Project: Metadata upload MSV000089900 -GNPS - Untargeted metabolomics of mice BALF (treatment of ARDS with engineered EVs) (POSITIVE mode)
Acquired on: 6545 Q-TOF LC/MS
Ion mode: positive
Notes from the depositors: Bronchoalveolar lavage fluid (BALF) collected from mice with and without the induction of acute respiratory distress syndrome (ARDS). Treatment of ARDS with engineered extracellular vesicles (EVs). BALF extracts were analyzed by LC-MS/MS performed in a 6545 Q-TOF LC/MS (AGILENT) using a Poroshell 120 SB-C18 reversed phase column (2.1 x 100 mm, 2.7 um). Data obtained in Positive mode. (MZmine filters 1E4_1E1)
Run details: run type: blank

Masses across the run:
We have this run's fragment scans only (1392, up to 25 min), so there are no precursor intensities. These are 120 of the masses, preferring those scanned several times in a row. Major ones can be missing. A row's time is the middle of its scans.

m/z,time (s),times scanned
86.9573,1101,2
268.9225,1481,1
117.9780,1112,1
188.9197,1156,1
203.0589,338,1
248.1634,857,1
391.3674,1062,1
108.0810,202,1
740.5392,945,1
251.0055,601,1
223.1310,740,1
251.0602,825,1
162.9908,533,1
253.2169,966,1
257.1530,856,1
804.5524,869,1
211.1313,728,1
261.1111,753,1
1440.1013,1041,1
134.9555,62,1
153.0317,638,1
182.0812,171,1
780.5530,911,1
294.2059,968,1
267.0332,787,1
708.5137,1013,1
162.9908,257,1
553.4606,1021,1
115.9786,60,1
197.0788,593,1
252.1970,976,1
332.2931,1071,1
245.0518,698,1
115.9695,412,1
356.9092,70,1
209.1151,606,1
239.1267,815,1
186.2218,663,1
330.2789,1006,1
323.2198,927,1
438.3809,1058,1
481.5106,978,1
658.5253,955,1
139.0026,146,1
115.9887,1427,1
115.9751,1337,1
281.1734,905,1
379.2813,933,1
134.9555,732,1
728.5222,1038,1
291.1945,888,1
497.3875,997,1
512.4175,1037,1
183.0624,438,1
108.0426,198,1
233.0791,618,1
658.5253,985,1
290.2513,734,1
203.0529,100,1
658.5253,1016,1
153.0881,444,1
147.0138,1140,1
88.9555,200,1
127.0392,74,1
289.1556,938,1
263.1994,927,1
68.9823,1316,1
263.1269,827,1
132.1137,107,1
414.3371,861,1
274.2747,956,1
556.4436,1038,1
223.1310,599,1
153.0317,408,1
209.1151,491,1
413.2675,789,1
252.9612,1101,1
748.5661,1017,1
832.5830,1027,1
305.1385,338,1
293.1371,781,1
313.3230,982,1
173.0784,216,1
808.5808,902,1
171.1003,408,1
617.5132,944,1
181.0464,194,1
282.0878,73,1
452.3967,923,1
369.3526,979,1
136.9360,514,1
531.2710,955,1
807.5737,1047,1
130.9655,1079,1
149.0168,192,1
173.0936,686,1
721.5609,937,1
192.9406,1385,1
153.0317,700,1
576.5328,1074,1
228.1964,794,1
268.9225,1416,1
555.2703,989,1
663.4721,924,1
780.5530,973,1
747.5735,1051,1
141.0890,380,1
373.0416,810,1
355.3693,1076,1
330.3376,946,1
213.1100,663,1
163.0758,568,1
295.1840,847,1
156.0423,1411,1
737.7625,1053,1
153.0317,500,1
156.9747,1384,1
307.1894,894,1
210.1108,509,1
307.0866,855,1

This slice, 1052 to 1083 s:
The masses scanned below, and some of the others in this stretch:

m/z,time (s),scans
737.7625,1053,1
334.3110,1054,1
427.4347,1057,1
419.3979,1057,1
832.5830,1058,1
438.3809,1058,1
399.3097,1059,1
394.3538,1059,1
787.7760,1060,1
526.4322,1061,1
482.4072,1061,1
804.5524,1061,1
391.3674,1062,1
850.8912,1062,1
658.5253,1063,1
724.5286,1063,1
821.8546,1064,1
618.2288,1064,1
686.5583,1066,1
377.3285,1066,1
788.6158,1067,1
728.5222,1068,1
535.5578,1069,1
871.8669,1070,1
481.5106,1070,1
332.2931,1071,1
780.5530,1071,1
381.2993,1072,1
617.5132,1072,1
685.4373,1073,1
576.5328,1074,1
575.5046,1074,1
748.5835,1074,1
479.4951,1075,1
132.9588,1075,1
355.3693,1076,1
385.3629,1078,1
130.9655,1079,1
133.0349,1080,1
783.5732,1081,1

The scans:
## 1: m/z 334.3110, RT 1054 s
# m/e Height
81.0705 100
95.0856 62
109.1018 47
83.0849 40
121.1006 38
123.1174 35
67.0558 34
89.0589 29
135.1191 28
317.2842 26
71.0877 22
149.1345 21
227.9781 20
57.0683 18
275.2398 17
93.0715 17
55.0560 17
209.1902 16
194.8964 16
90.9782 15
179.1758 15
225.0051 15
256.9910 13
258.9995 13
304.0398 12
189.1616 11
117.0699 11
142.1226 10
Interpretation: Ion formula probably C22H40NO+.
Peak assignments: 317.2842: C22H37O+ (loss of NH3); 275.2398: C19H31O+ (loss of C3H9N); 209.1902: C14H25O+; 189.1616: C14H21+; 142.1226: C8H16NO+; 123.1174: C9H15+; 121.1006: C9H13+; 117.0699: C9H9+; 109.1018: C8H13+; 95.0856: C7H11+; 93.0715: C7H9+; 83.0849: C6H11+; 81.0705: C6H9+; 67.0558: C5H7+; 57.0683: C4H9+; 55.0560: C4H7+

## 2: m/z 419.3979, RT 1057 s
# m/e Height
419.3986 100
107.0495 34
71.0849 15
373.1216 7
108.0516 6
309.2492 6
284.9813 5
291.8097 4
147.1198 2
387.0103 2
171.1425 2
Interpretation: Ion formula C25H52N2NaO+; adduct and structure open. Another ion of the same compound would help confirm this.

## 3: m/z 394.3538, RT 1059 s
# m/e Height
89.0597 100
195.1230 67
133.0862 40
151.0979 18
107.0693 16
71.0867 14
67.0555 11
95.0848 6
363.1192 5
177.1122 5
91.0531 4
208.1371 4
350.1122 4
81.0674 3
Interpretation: Likely formula C21H44O5 ([M+NH4]+, ion C21H48NO5+). Likely class: Organooxygen compounds.
Peak assignments: 195.1230: C8H19O5+; 151.0979: C6H15O4+; 107.0693: C4H11O3+; 95.0848: C7H11+; 91.0531: C7H7+; 71.0867: C5H11+; 67.0555: C5H7+
Candidates for C21H44O5 [M+NH4]+, with the chance of each: 2-[2-[2-(2-tridecoxyethoxy)ethoxy]ethoxy]ethanol, CCCCCCCCCCCCCOCCOCCOCCOCCO (13%); 2-[2-[2-(2-tridecan-7-yloxyethoxy)ethoxy]ethoxy]ethanol, CCCCCCC(CCCCCC)OCCOCCOCCOCCO (6%); CCCCCCCCCCCC(C)OCCOCCOCCOCCO (in silico) (4%); other (77%)

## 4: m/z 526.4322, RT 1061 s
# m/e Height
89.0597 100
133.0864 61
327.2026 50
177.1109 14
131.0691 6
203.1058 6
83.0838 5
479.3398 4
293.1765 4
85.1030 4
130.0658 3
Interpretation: Likely formula C27H56O8 ([M+NH4]+, ion C27H60NO8+). Likely class: Organooxygen compounds.
Peak assignments: 327.2026: C14H31O8+; 203.1058: C13H15O2+; 131.0691: C6H11O3+; 83.0838: C6H11+
Candidates for C27H56O8 [M+NH4]+, with the chance of each: CCCCCCCCCCCCCOCCOCCOCCOCCOCCOCCOCCO (19%); CCCCCCCCCCCC(C)OCCOCCOCCOCCOCCOCCOCCO (in silico) (10%); other (71%)

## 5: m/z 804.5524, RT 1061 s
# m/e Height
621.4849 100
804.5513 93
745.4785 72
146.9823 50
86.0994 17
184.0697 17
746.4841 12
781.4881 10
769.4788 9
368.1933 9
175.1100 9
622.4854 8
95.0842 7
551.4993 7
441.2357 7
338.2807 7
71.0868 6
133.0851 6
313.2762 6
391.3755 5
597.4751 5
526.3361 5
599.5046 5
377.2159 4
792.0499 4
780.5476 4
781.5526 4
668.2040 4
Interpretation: Level 3: C44H80NO8P | [M+Na]+ | PC 36:4 or isomer. Sum composition; the individual chains are not resolved. Compound class: phosphatidylcholine.
Peak assignments: 804.5513: precursor; 745.4785: C41H71NaO8P+ (loss of C3H9N)

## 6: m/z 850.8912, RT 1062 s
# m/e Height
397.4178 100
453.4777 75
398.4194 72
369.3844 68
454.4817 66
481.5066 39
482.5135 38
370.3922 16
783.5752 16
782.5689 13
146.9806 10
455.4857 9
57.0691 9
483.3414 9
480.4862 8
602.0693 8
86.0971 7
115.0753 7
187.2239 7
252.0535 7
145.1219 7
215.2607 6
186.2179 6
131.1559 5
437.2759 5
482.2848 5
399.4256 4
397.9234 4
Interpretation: Unassigned.

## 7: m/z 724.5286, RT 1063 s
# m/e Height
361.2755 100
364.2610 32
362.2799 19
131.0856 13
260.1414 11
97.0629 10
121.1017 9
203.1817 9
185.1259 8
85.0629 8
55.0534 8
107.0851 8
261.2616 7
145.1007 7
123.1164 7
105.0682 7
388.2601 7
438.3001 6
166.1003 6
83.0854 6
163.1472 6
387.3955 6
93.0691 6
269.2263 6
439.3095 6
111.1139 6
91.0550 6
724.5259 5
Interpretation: Likely formula C41H74NO7P ([M+H]+, ion C41H75NO7P+). Likely class: Glycerophospholipids.
Peak assignments: 724.5259: precursor; 438.3001: C21H45NO6P+; 387.3955: C28H51+; 361.2755: C23H37O3+; 269.2263: C20H29+; 203.1817: C15H23+; 163.1472: C12H19+; 145.1007: C11H13+; 131.0856: C10H11+; 123.1164: C9H15+; 121.1017: C9H13+; 107.0851: C8H11+; 105.0682: C8H9+; 97.0629: C6H9O+; 93.0691: C7H9+; 91.0550: C7H7+; 85.0629: C5H9O+; 83.0854: C6H11+; 55.0534: C4H7+

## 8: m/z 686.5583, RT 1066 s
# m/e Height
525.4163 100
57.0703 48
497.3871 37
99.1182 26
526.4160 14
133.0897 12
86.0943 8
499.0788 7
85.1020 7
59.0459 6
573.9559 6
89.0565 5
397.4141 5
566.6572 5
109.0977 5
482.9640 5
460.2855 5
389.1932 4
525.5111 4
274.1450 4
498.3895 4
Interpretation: Likely formula C39H72O8 ([M+NH4]+, ion C39H76NO8+).
Peak assignments: 526.4160: C30H56NO6+; 525.4163: C31H57O6+; 497.3871: C29H53O6+; 460.2855: C23H42NO8+; 99.1182: C7H15+; 85.1020: C6H13+; 57.0703: C4H9+
Candidates for C39H72O8 [M+NH4]+, with the chance of each: CCCCCCCCCC(=O)OCC(COC(=O)C(CC)CCCC)(COC(=O)C(CC)CCCC)COC(=O)C(CC)CCCC (in silico) (13%); other (87%)

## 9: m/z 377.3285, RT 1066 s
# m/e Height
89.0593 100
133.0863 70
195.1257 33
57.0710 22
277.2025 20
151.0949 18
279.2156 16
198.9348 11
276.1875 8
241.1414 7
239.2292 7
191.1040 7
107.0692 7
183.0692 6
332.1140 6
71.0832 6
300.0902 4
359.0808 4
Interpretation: Likely formula C21H44O5 ([M+H]+, ion C21H45O5+).
Peak assignments: 279.2156: C14H31O5+ (loss of C7H14); 277.2025: C14H29O5+; 151.0949: C6H15O4+; 107.0692: C4H11O3+; 57.0710: C4H9+
Candidates for C21H44O5 [M+H]+, with the chance of each: 2-[2-[2-(2-tridecoxyethoxy)ethoxy]ethoxy]ethanol, CCCCCCCCCCCCCOCCOCCOCCOCCO (44%); other (56%)

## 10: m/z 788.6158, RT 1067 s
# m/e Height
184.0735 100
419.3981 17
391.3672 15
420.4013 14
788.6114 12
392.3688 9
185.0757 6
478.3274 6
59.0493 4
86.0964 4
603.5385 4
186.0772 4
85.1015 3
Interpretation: Lipid: PC 36:1 (C44H86NO8P, [M+H]+). Sum composition; the individual chains are not resolved.
Peak assignments: 788.6114: precursor; 478.3274: C24H49NO6P+; 59.0493: C3H7O+

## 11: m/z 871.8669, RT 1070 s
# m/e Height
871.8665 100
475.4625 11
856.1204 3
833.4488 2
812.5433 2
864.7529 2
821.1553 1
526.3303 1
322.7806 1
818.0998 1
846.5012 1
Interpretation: Ion formula probably C54H112N4NaO2+. Another ion of the same compound would help confirm this.

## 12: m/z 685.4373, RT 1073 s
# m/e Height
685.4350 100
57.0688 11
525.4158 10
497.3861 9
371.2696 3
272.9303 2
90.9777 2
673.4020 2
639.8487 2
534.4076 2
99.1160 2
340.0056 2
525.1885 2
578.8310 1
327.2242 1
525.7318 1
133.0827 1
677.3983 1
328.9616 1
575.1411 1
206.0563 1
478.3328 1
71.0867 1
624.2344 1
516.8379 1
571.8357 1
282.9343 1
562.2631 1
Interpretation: Not annotated.

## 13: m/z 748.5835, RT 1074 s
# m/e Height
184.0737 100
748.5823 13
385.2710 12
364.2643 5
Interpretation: Fragments are those of a phosphatidylcholine. Mass fits PC 33:0, C41H82NO8P, as [M+H]+.

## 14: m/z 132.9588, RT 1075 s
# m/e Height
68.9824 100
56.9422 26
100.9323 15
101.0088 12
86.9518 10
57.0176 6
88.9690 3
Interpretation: Reads as inorganic or metal-containing ion.

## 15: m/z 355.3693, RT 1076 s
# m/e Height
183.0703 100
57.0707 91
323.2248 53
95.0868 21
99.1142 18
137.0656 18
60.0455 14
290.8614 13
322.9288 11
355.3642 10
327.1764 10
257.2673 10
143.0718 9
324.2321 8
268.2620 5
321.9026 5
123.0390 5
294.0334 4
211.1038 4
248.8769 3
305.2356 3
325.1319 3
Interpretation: Unassigned.

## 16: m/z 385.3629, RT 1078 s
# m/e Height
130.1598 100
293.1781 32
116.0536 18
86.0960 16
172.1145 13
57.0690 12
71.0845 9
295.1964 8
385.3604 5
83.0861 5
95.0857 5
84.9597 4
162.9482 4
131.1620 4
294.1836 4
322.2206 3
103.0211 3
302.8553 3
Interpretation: Likely formula C23H48N2S ([M+H]+, ion C23H49N2S+). Likely class: Thioureas. This scan alone may not settle the call.
Peak assignments: 385.3604: precursor; 172.1145: C9H18NS+; 130.1598: C8H20N+; 116.0536: C5H10NS+; 95.0857: C7H11+; 86.0960: C5H12N+; 83.0861: C6H11+; 71.0845: C5H11+; 57.0690: C4H9+
Candidates for C23H48N2S [M+H]+, with the chance of each: CCCCCCCCCCCCCCNC(=S)N(CCCC)CCCC (in silico) (20%); other (80%)

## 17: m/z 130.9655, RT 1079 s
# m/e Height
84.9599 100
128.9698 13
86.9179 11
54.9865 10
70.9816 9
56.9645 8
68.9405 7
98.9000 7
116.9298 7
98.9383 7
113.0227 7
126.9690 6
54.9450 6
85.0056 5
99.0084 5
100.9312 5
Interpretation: Reads as inorganic or metal-containing ion. This scan alone may not settle the call.

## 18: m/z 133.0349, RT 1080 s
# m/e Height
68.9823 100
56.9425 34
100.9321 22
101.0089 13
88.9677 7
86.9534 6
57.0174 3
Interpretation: Reads as magnesium adduct ion (MgC3H9O4+).

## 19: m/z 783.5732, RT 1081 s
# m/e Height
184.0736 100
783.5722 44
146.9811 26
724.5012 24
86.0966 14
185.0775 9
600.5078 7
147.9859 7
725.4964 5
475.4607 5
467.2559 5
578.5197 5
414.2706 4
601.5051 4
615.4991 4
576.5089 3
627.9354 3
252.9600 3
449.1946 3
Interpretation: Precursor loses C3H9N to 724.5012.

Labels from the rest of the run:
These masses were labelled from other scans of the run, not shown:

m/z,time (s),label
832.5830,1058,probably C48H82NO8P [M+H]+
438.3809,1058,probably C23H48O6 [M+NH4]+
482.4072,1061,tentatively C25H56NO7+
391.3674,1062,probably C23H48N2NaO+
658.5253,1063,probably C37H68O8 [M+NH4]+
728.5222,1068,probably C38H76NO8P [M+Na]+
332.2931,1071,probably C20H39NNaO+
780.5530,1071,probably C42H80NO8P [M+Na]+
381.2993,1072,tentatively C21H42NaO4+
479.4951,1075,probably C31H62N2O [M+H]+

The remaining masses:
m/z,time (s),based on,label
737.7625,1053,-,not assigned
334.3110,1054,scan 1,tentatively C22H40NO+
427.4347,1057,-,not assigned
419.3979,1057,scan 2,probably C25H52N2NaO+
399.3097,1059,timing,probably [M+Na]+ of the molecule that gives 394.3538 (C21H44O5)
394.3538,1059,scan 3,probably C21H44O5 [M+NH4]+
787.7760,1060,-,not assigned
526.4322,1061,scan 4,probably C27H56O8 [M+NH4]+
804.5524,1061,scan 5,"tentatively PC 36:4 or an isomer, C44H80NO8P [M+Na]+"
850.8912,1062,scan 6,not assigned
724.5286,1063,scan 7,probably C41H74NO7P [M+H]+
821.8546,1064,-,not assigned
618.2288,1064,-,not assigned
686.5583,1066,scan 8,probably C39H72O8 [M+NH4]+
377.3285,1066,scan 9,probably C21H44O5 [M+H]+
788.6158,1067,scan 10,"PC 36:1, C44H86NO8P [M+H]+"
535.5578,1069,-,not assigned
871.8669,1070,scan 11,tentatively C54H112N4NaO2+
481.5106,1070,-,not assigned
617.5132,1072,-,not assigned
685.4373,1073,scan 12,not assigned
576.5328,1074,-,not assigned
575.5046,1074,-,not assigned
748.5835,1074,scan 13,"PC 33:0, C41H82NO8P [M+H]+"
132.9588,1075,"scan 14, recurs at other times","probably an inorganic or metal-containing ion (perhaps background, or a peak's tail)"
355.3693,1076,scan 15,not assigned
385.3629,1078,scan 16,probably C23H48N2S [M+H]+
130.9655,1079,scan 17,probably an inorganic or metal-containing ion
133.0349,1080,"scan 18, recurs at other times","probably a magnesium adduct ion (perhaps background, or a peak's tail)"
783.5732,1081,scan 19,not assigned

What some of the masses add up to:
- At 1059 s, 2 masses probably come from one molecule, C21H44O5: 394.3538 [M+NH4]+ and 399.3097 [M+Na]+.